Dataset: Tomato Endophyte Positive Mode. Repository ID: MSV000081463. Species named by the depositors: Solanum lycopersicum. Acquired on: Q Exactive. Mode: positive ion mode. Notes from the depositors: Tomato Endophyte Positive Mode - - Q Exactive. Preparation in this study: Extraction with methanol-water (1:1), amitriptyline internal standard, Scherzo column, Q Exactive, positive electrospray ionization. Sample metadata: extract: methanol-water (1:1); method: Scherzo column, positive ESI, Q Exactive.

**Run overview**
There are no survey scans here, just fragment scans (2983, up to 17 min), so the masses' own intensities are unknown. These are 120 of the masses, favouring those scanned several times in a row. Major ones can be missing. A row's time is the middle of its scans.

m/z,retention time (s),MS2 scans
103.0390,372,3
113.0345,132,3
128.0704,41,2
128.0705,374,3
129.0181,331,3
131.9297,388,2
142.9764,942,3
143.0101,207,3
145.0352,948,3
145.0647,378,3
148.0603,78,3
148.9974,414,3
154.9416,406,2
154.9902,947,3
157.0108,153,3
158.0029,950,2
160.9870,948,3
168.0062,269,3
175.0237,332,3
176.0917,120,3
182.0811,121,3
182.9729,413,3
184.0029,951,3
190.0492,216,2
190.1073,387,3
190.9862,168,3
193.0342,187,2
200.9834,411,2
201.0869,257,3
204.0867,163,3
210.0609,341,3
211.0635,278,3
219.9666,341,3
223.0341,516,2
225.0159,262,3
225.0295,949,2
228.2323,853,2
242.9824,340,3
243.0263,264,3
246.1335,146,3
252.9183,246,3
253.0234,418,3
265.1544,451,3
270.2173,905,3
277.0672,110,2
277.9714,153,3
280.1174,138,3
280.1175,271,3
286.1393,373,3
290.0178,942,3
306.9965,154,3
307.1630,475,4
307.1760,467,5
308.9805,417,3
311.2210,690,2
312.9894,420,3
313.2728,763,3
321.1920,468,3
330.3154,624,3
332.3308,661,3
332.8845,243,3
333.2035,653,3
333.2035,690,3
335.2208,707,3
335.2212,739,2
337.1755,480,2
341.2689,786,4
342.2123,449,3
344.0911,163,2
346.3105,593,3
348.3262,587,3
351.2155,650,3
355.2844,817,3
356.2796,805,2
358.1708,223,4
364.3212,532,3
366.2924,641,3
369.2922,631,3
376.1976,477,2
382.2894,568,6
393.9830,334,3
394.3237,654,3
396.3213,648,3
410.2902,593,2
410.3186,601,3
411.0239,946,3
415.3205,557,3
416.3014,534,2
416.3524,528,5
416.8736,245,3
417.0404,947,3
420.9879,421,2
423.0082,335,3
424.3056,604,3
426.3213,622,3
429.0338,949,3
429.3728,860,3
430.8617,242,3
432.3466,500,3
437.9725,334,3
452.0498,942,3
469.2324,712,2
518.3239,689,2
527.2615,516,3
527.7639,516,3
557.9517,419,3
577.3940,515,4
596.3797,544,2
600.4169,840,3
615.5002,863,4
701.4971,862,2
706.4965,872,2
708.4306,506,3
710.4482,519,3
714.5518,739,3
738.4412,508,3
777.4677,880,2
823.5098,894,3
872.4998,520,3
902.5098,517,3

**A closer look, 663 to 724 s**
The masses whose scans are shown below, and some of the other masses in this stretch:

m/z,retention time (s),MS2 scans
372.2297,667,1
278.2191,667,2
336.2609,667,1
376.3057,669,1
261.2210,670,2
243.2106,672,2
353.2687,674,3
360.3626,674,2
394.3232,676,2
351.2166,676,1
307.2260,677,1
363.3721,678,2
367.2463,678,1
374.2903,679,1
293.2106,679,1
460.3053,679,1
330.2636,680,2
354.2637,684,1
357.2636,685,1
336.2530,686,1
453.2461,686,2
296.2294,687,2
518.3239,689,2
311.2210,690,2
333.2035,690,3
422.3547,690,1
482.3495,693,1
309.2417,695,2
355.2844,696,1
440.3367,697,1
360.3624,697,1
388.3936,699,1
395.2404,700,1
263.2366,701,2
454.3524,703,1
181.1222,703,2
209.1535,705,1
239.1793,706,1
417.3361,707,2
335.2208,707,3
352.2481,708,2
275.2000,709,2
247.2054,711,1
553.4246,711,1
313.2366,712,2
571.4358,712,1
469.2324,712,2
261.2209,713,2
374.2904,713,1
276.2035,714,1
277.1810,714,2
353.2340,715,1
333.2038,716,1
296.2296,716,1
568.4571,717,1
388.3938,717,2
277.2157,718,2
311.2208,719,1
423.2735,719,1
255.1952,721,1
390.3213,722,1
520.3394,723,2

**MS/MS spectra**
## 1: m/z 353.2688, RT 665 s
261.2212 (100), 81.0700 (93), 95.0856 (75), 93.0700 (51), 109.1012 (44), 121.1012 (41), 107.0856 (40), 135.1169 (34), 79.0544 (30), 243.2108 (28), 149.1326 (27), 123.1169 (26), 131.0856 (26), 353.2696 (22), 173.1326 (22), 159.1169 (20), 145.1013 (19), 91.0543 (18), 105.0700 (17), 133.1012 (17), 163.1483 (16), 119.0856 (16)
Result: Ion formula C21H37O4+; adduct and structure open. (p = 1.00). Class: Fatty Acyls.
Peak assignments: 353.2696 precursor; 261.2212 C18H29O+ (C3H8O3 lost); 243.2108 C18H27+; 173.1326 C13H17+; 163.1483 C12H19+; 159.1169 C12H15+; 149.1326 C11H17+; 145.1013 C11H13+; 135.1169 C10H15+; 133.1012 C10H13+; 131.0856 C10H11+; 123.1169 C9H15+; 121.1012 C9H13+; 119.0856 C9H11+; 109.1012 C8H13+; 107.0856 C8H11+; 105.0700 C8H9+; 95.0856 C7H11+; 93.0700 C7H9+; 91.0543 C7H7+; 81.0700 C6H9+; 79.0544 C6H7+

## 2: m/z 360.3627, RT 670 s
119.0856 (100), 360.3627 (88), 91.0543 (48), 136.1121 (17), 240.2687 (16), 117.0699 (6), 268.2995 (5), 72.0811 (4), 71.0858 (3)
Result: Ion formula C25H46N+; adduct and structure open. (p = 0.99). Class: Benzene and substituted derivatives.
Peak assignments: 360.3627 precursor; 268.2995 C18H38N+ (C7H8 lost); 240.2687 C16H34N+; 136.1121 C9H14N+; 119.0856 C9H11+; 117.0699 C9H9+; 91.0543 C7H7+; 72.0811 C4H10N+

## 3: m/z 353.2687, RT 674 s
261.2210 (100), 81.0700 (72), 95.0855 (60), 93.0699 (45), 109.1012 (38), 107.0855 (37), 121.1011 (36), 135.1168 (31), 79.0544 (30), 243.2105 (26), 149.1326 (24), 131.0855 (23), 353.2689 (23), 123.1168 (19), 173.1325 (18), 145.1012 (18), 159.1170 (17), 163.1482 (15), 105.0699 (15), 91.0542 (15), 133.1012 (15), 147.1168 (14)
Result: Ion formula C21H37O4+; adduct and structure open. (p = 1.00). Class: Fatty Acyls.
Peak assignments: 353.2689 precursor; 261.2210 C18H29O+ (C3H8O3 lost); 243.2105 C18H27+; 173.1325 C13H17+; 163.1482 C12H19+; 159.1170 C12H15+; 149.1326 C11H17+; 147.1168 C11H15+; 145.1012 C11H13+; 135.1168 C10H15+; 133.1012 C10H13+; 131.0855 C10H11+; 123.1168 C9H15+; 121.1011 C9H13+; 109.1012 C8H13+; 107.0855 C8H11+; 105.0699 C8H9+; 95.0855 C7H11+; 93.0699 C7H9+; 91.0542 C7H7+; 81.0700 C6H9+; 79.0544 C6H7+

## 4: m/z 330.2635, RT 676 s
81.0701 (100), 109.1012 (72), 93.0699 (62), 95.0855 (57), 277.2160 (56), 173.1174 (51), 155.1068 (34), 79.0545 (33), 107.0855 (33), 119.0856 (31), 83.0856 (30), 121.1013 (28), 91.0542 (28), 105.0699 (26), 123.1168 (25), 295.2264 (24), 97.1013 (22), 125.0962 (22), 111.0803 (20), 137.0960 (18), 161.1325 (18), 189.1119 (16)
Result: Ion formula C18H36NO4+; adduct and structure open. (p = 1.00).
Peak assignments: 295.2264 C18H31O3+ (H2O + NH3 lost); 277.2160 C18H29O2+ (2 H2O + NH3 lost); 189.1119 C9H17O4+; 173.1174 C9H17O3+; 161.1325 C12H17+; 155.1068 C9H15O2+; 137.0960 C9H13O+; 125.0962 C8H13O+; 123.1168 C9H15+; 121.1013 C9H13+; 119.0856 C9H11+; 111.0803 C7H11O+; 109.1012 C8H13+; 107.0855 C8H11+; 105.0699 C8H9+; 97.1013 C7H13+; 95.0855 C7H11+; 93.0699 C7H9+; 91.0542 C7H7+; 83.0856 C6H11+; 81.0701 C6H9+; 79.0545 C6H7+

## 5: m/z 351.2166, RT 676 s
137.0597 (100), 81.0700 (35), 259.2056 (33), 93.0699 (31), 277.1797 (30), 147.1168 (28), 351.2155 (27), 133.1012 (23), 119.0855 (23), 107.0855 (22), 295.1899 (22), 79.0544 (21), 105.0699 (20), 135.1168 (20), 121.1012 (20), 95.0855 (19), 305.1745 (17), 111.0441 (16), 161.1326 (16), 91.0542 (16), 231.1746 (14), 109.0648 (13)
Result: Ion formula C20H31O5+; adduct and structure open. (p = 0.98).
Peak assignments: 351.2155 precursor; 305.1745 C18H25O4+ (C2H6O lost); 295.1899 C17H27O4+ (C3H4O lost); 277.1797 C17H25O3+ (C3H6O2 lost); 259.2056 C18H27O+ (C2H4O4 lost); 231.1746 C16H23O+; 161.1326 C12H17+; 147.1168 C11H15+; 137.0597 C8H9O2+; 135.1168 C10H15+; 133.1012 C10H13+; 121.1012 C9H13+; 119.0855 C9H11+; 111.0441 C6H7O2+; 109.0648 C7H9O+; 107.0855 C8H11+; 105.0699 C8H9+; 95.0855 C7H11+; 93.0699 C7H9+; 91.0542 C7H7+; 81.0700 C6H9+; 79.0544 C6H7+

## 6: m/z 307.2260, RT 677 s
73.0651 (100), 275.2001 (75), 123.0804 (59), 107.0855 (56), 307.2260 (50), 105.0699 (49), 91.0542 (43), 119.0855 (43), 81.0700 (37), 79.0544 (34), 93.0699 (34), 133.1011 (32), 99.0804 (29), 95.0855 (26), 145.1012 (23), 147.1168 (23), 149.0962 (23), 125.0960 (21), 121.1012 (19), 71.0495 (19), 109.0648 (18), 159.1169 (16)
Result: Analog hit: FA 18:2;O3 | [M+H-2H2O]+ | delta +14.0157 | +CH2. That gives C19H31O3+. Reads as one more CH2 (methylated form or homolog). The link is tentative.
Peak assignments: 307.2260 precursor; 275.2001 C18H27O2+ (CH4O lost); 159.1169 C12H15+; 149.0962 C10H13O+; 147.1168 C11H15+; 145.1012 C11H13+; 133.1011 C10H13+; 125.0960 C8H13O+; 123.0804 C8H11O+; 121.1012 C9H13+; 119.0855 C9H11+; 109.0648 C7H9O+; 107.0855 C8H11+; 105.0699 C8H9+; 95.0855 C7H11+; 93.0699 C7H9+; 91.0542 C7H7+; 81.0700 C6H9+; 79.0544 C6H7+

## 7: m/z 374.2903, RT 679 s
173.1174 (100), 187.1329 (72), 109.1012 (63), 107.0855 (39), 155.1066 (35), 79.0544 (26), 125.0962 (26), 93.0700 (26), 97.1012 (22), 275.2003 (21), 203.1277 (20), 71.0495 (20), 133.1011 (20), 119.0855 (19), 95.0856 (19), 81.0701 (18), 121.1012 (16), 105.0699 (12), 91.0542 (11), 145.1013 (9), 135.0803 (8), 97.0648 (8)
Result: Ion formula C20H40NO5+; adduct and structure open. (p = 0.98).
Peak assignments: 275.2003 C18H27O2+; 203.1277 C10H19O4+; 187.1329 C10H19O3+; 173.1174 C9H17O3+; 155.1066 C9H15O2+; 145.1013 C11H13+; 135.0803 C9H11O+; 133.1011 C10H13+; 125.0962 C8H13O+; 121.1012 C9H13+; 119.0855 C9H11+; 109.1012 C8H13+; 107.0855 C8H11+; 105.0699 C8H9+; 97.1012 C7H13+; 97.0648 C6H9O+; 95.0856 C7H11+; 93.0700 C7H9+; 91.0542 C7H7+; 81.0701 C6H9+; 79.0544 C6H7+; 71.0495 C4H7O+

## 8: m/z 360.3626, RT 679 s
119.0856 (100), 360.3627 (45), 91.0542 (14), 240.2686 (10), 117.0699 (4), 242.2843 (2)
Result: Ion formula C25H46N+; adduct and structure open. (p = 1.00). Class: Benzene and substituted derivatives.
Peak assignments: 360.3627 precursor; 240.2686 C16H34N+; 119.0856 C9H11+; 91.0542 C7H7+

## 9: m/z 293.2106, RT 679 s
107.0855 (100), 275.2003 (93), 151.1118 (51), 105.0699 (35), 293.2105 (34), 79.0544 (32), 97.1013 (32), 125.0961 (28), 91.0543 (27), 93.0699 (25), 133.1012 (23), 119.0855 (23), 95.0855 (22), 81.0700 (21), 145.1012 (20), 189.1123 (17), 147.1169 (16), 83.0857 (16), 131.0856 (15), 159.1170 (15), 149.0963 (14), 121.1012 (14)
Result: Ion formula C18H29O3+; adduct and structure open. (p = 1.00). Class: Fatty Acyls.
Peak assignments: 293.2105 precursor; 275.2003 C18H27O2+ (H2O lost); 159.1170 C12H15+; 151.1118 C10H15O+; 149.0963 C10H13O+; 147.1169 C11H15+; 145.1012 C11H13+; 133.1012 C10H13+; 131.0856 C10H11+; 125.0961 C8H13O+; 121.1012 C9H13+; 119.0855 C9H11+; 107.0855 C8H11+; 105.0699 C8H9+; 97.1013 C7H13+; 95.0855 C7H11+; 93.0699 C7H9+; 91.0543 C7H7+; 83.0857 C6H11+; 81.0700 C6H9+; 79.0544 C6H7+

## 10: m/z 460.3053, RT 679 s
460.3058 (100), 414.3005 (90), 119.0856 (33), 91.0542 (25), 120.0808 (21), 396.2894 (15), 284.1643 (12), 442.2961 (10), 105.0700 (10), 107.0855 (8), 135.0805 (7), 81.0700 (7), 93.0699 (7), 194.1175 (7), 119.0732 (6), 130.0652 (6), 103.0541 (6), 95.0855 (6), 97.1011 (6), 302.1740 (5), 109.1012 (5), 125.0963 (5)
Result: Ion formula C27H42NO5+; adduct and structure open. (p = 0.99).
Peak assignments: 460.3058 precursor; 442.2961 C27H40NO4+ (H2O lost); 414.3005 C26H40NO3+ (CH2O2 lost); 396.2894 C26H38NO2+ (CH2O2 + H2O lost); 302.1740 C18H24NO3+; 284.1643 C18H22NO2+; 194.1175 C11H16NO2+; 135.0805 C9H11O+; 130.0652 C9H8N+; 125.0963 C8H13O+; 120.0808 C8H10N+; 119.0856 C9H11+; 109.1012 C8H13+; 107.0855 C8H11+; 105.0700 C8H9+; 103.0541 C8H7+; 97.1011 C7H13+; 95.0855 C7H11+; 93.0699 C7H9+; 91.0542 C7H7+; 81.0700 C6H9+

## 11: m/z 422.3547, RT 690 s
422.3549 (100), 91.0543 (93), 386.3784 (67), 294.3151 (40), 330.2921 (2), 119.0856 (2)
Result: Ion formula C27H49ClN+; adduct and structure open. (p = 0.93).
Peak assignments: 422.3549 precursor; 386.3784 C27H48N+ (HCl lost); 294.3151 C20H40N+; 91.0543 C7H7+

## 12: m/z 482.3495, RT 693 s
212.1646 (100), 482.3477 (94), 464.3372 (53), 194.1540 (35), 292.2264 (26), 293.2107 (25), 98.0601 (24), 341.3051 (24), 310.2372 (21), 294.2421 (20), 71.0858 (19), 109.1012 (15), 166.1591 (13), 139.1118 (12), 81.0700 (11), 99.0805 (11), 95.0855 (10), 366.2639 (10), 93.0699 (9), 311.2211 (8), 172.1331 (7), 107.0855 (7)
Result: Small ions: 172.1331 C9H18NO2+, 166.1591 C11H20N+, 139.1118 C9H15O+, 109.1012 C8H13+, 107.0855 C8H11+, 99.0805 C6H11O+, 98.0601 C5H8NO+, 95.0855 C7H11+, 93.0699 C7H9+, 81.0700 C6H9+, 71.0858 C5H11+. Ranked ion formulas (unconfirmed): C24H50N3NaO3P+, score 0.10. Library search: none.

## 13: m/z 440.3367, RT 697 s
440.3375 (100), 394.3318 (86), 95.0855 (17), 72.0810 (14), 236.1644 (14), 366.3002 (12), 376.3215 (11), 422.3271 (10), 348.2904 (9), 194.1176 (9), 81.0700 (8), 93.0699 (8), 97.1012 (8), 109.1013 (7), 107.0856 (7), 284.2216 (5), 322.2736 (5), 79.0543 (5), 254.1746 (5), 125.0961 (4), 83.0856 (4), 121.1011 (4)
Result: Ion formula C25H46NO5+; adduct and structure open. (p = 0.97).
Peak assignments: 440.3375 precursor; 422.3271 C25H44NO4+ (H2O lost); 394.3318 C24H44NO3+ (CH2O2 lost); 376.3215 C24H42NO2+ (CH2O2 + H2O lost); 366.3002 C22H40NO3+ (C3H6O2 lost); 348.2904 C22H38NO2+ (C3H8O3 lost); 322.2736 C20H36NO2+; 284.2216 C16H30NO3+; 254.1746 C14H24NO3+; 236.1644 C14H22NO2+; 194.1176 C11H16NO2+; 125.0961 C8H13O+; 121.1011 C9H13+; 109.1013 C8H13+; 107.0856 C8H11+; 97.1012 C7H13+; 95.0855 C7H11+; 93.0699 C7H9+; 83.0856 C6H11+; 81.0700 C6H9+; 79.0543 C6H7+; 72.0810 C4H10N+

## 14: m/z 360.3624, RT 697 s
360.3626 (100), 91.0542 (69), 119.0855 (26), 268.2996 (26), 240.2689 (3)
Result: Ion formula C25H46N+; adduct and structure open. (p = 1.00). Class: Benzene and substituted derivatives.
Peak assignments: 360.3626 precursor; 268.2996 C18H38N+ (C7H8 lost); 240.2689 C16H34N+; 119.0855 C9H11+; 91.0542 C7H7+

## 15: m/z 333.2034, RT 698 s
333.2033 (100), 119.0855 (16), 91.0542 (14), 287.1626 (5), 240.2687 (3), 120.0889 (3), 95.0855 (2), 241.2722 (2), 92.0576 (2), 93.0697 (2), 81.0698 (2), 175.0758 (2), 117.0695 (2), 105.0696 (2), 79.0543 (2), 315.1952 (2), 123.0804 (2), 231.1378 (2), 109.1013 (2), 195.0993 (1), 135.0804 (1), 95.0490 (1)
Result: Ion C18H30NaO4+, likely [M+Na]+ of C18H30O4; structure open. (p = 0.95).
Peak assignments: 333.2033 precursor; 287.1626 C16H24NaO3+ (C2H6O lost); 231.1378 C15H19O2+; 195.0993 C9H16NaO3+; 175.0758 C11H11O2+; 135.0804 C9H11O+; 123.0804 C8H11O+; 119.0855 C9H11+; 117.0695 C9H9+; 109.1013 C8H13+; 105.0696 C8H9+; 95.0855 C7H11+; 95.0490 C6H7O+; 93.0697 C7H9+; 91.0542 C7H7+; 81.0698 C6H9+; 79.0543 C6H7+

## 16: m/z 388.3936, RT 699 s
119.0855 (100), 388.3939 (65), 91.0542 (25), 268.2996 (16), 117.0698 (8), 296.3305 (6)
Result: Ion formula C27H50N+; adduct and structure open. (p = 1.00). Class: Benzene and substituted derivatives.
Peak assignments: 388.3939 precursor; 296.3305 C20H42N+ (C7H8 lost); 268.2996 C18H38N+; 119.0855 C9H11+; 117.0698 C9H9+; 91.0542 C7H7+

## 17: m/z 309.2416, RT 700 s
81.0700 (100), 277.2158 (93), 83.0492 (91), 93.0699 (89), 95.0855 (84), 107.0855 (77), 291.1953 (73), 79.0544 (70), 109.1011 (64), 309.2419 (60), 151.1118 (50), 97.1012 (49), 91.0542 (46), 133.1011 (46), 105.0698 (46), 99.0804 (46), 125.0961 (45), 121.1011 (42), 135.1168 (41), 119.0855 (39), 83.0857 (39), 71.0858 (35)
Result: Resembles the [M+H]+ spectrum of FA 18:3;O (m/z 295.2268); the precursor differs by +CH2. Ion C19H33O3+, neutral C19H32O3. Most simply one more CH2 (methylated form or homolog), position undetermined. The link is tentative.
Peak assignments: 309.2419 precursor; 277.2158 C18H29O2+ (CH4O lost); 151.1118 C10H15O+; 135.1168 C10H15+; 133.1011 C10H13+; 125.0961 C8H13O+; 121.1011 C9H13+; 119.0855 C9H11+; 109.1011 C8H13+; 107.0855 C8H11+; 105.0698 C8H9+; 99.0804 C6H11O+; 97.1012 C7H13+; 95.0855 C7H11+; 93.0699 C7H9+; 91.0542 C7H7+; 83.0857 C6H11+; 83.0492 C5H7O+; 81.0700 C6H9+; 79.0544 C6H7+; 71.0858 C5H11+

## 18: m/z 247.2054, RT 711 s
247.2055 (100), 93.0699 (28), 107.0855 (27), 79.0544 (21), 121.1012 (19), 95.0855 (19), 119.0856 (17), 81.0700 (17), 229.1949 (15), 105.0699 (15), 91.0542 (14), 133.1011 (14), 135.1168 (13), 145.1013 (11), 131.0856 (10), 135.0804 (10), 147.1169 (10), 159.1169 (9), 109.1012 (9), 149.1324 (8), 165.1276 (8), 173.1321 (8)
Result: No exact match. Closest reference: Sclareolide, CC1(C)CCCC2(C)C1CCC1(C)OC(=O)CC12 ([M+H-H2O]+ 233.1900), shifted by +14.0157 (+CH2). That gives C17H27O+. Most simply one more CH2 (methylated form or homolog), position undetermined. The link is tentative.
Peak assignments: 247.2055 precursor; 229.1949 C17H25+ (H2O lost); 173.1321 C13H17+ (C4H10O lost); 165.1276 C11H17O+ (C6H10 lost); 159.1169 C12H15+ (C5H12O lost); 149.1324 C11H17+ (C6H10O lost); 147.1169 C11H15+; 145.1013 C11H13+; 135.1168 C10H15+; 135.0804 C9H11O+; 133.1011 C10H13+; 131.0856 C10H11+; 121.1012 C9H13+; 119.0856 C9H11+; 109.1012 C8H13+; 107.0855 C8H11+; 105.0699 C8H9+; 95.0855 C7H11+; 93.0699 C7H9+; 91.0542 C7H7+; 81.0700 C6H9+; 79.0544 C6H7+

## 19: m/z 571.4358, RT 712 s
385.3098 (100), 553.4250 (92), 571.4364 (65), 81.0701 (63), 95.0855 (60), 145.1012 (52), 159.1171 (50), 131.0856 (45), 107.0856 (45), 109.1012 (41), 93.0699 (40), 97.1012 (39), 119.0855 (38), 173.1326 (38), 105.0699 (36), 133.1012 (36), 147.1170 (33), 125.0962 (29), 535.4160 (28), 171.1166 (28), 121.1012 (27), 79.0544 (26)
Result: Ion formula C36H59O5+; adduct and structure open. (p = 0.96).
Peak assignments: 571.4364 precursor; 553.4250 C36H57O4+ (H2O lost); 535.4160 C36H55O3+ (2 H2O lost); 385.3098 C26H41O2+; 173.1326 C13H17+; 171.1166 C13H15+; 159.1171 C12H15+; 147.1170 C11H15+; 145.1012 C11H13+; 133.1012 C10H13+; 131.0856 C10H11+; 125.0962 C8H13O+; 121.1012 C9H13+; 119.0855 C9H11+; 109.1012 C8H13+; 107.0856 C8H11+; 105.0699 C8H9+; 97.1012 C7H13+; 95.0855 C7H11+; 93.0699 C7H9+; 81.0701 C6H9+; 79.0544 C6H7+

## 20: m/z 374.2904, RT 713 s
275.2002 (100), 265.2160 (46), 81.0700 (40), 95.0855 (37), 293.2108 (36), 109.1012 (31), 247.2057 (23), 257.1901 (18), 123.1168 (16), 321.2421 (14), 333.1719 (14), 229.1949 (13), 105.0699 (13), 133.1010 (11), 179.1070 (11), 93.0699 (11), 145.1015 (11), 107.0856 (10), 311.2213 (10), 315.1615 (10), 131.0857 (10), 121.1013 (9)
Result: Ion C20H40NO5+, likely [M+NH4]+ of C20H36O5; structure open. (p = 0.96).
Peak assignments: 321.2421 C20H33O3+ (2 H2O + NH3 lost); 311.2213 C18H31O4+; 293.2108 C18H29O3+; 275.2002 C18H27O2+; 265.2160 C17H29O2+; 257.1901 C18H25O+; 247.2057 C17H27O+; 229.1949 C17H25+; 179.1070 C11H15O2+; 145.1015 C11H13+; 133.1010 C10H13+; 131.0857 C10H11+; 123.1168 C9H15+; 121.1013 C9H13+; 109.1012 C8H13+; 107.0856 C8H11+; 105.0699 C8H9+; 95.0855 C7H11+; 93.0699 C7H9+; 81.0700 C6H9+

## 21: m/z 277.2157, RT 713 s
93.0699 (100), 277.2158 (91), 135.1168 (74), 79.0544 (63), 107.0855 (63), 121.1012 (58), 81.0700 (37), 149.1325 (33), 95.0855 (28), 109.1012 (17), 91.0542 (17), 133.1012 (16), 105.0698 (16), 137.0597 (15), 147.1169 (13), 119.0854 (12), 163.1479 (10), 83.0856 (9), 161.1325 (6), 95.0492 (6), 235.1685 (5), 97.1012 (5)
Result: Ion formula C18H29O2+; adduct and structure open. May be an in-source fragment. (p = 1.00).
Peak assignments: 277.2158 precursor; 235.1685 C15H23O2+ (C3H6 lost); 163.1479 C12H19+; 161.1325 C12H17+; 149.1325 C11H17+; 147.1169 C11H15+; 137.0597 C8H9O2+; 135.1168 C10H15+; 133.1012 C10H13+; 121.1012 C9H13+; 119.0854 C9H11+; 109.1012 C8H13+; 107.0855 C8H11+; 105.0698 C8H9+; 97.1012 C7H13+; 95.0855 C7H11+; 95.0492 C6H7O+; 93.0699 C7H9+; 91.0542 C7H7+; 83.0856 C6H11+; 81.0700 C6H9+; 79.0544 C6H7+

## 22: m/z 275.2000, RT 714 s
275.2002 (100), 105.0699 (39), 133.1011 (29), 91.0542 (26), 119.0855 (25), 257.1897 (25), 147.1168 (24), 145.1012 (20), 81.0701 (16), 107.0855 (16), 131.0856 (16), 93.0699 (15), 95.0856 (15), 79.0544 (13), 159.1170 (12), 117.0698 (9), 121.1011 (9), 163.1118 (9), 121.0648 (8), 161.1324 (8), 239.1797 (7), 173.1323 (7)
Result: Ion formula C18H27O2+; adduct and structure open. (p = 1.00). Class: Fatty Acyls.
Peak assignments: 275.2002 precursor; 257.1897 C18H25O+ (H2O lost); 239.1797 C18H23+ (2 H2O lost); 173.1323 C13H17+; 163.1118 C11H15O+; 161.1324 C12H17+; 159.1170 C12H15+; 147.1168 C11H15+; 145.1012 C11H13+; 133.1011 C10H13+; 131.0856 C10H11+; 121.1011 C9H13+; 121.0648 C8H9O+; 119.0855 C9H11+; 117.0698 C9H9+; 107.0855 C8H11+; 105.0699 C8H9+; 95.0856 C7H11+; 93.0699 C7H9+; 91.0542 C7H7+; 81.0701 C6H9+; 79.0544 C6H7+

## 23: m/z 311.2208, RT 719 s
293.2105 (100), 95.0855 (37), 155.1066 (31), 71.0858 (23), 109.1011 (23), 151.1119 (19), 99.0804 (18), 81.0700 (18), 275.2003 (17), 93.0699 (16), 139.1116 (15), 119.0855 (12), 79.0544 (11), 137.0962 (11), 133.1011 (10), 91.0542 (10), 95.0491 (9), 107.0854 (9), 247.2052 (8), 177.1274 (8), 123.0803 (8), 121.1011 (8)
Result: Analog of FA 18:3;O; mass difference +15.9949, +O. So [M+H]+ of C18H30O4. The formula is firmer than the structure.
Peak assignments: 293.2105 C18H29O3+ (H2O lost); 275.2003 C18H27O2+ (2 H2O lost); 177.1274 C12H17O+; 151.1119 C10H15O+; 139.1116 C9H15O+; 137.0962 C9H13O+; 133.1011 C10H13+; 123.0803 C8H11O+; 121.1011 C9H13+; 119.0855 C9H11+; 109.1011 C8H13+; 107.0854 C8H11+; 99.0804 C6H11O+; 95.0855 C7H11+; 95.0491 C6H7O+; 93.0699 C7H9+; 91.0542 C7H7+; 81.0700 C6H9+; 79.0544 C6H7+; 71.0858 C5H11+

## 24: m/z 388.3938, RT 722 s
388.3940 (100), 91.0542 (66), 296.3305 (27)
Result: Ion formula C27H50N+; adduct and structure open. (p = 1.00). Class: Benzene and substituted derivatives.
Peak assignments: 388.3940 precursor; 296.3305 C20H42N+ (C7H8 lost); 91.0542 C7H7+

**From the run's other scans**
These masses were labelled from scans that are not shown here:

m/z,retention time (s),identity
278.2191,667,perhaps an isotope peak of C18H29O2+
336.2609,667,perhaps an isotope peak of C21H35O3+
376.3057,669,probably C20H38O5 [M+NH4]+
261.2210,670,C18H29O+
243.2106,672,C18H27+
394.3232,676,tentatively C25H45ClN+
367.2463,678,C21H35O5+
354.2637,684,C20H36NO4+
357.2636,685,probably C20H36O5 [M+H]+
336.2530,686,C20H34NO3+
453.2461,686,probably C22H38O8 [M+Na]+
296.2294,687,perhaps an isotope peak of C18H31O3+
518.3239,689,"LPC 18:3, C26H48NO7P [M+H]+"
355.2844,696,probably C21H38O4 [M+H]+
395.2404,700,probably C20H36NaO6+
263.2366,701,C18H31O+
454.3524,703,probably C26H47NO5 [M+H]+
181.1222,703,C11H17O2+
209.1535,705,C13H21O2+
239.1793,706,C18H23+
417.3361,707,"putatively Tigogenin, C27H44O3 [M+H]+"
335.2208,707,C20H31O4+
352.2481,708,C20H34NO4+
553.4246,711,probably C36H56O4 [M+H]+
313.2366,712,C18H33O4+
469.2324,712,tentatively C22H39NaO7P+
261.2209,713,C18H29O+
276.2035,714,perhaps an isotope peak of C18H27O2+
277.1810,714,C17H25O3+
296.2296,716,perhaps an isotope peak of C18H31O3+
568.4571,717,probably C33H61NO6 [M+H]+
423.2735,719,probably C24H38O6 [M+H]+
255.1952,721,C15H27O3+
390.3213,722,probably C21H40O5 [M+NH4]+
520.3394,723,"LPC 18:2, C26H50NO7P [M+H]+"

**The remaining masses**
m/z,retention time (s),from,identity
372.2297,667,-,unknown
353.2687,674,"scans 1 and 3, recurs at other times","C21H37O4+ (perhaps background, or a peak's tail)"
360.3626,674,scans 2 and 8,C25H46N+
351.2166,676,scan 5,C20H31O5+
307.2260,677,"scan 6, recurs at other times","C19H31O3+ (perhaps background, or a peak's tail)"
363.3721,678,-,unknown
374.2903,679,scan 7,C20H40NO5+
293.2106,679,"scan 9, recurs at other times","C18H29O3+ (perhaps background, or a peak's tail)"
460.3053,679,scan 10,C27H42NO5+
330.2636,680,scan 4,C18H36NO4+
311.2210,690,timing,probably [M+H]+ of the molecule that gives 333.2035 (C18H30O4)
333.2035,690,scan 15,probably C18H30O4 [M+Na]+
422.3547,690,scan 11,C27H49ClN+
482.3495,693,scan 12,unknown
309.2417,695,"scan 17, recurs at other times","probably C19H32O3 [M+H]+ (perhaps background, or a peak's tail)"
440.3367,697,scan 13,C25H46NO5+
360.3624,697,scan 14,C25H46N+
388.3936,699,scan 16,C27H50N+
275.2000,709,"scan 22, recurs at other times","C18H27O2+ (perhaps background, or a peak's tail)"
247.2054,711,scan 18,C17H27O+
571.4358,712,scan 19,C36H59O5+
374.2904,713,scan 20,probably C20H36O5 [M+NH4]+
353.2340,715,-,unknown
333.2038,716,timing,probably [M+Na]+ of the molecule that gives 311.2208 (C18H30O4)
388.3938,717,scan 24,C27H50N+
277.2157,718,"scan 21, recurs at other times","C18H29O2+ (perhaps background, or a peak's tail)"
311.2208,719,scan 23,probably C18H30O4 [M+H]+

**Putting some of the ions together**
- At 690 s, 2 masses probably come from one molecule, C18H30O4: 333.2035 [M+Na]+ and 311.2210 [M+H]+.
- At 719 s, 2 masses probably come from one molecule, C18H30O4: 311.2208 [M+H]+ and 333.2038 [M+Na]+.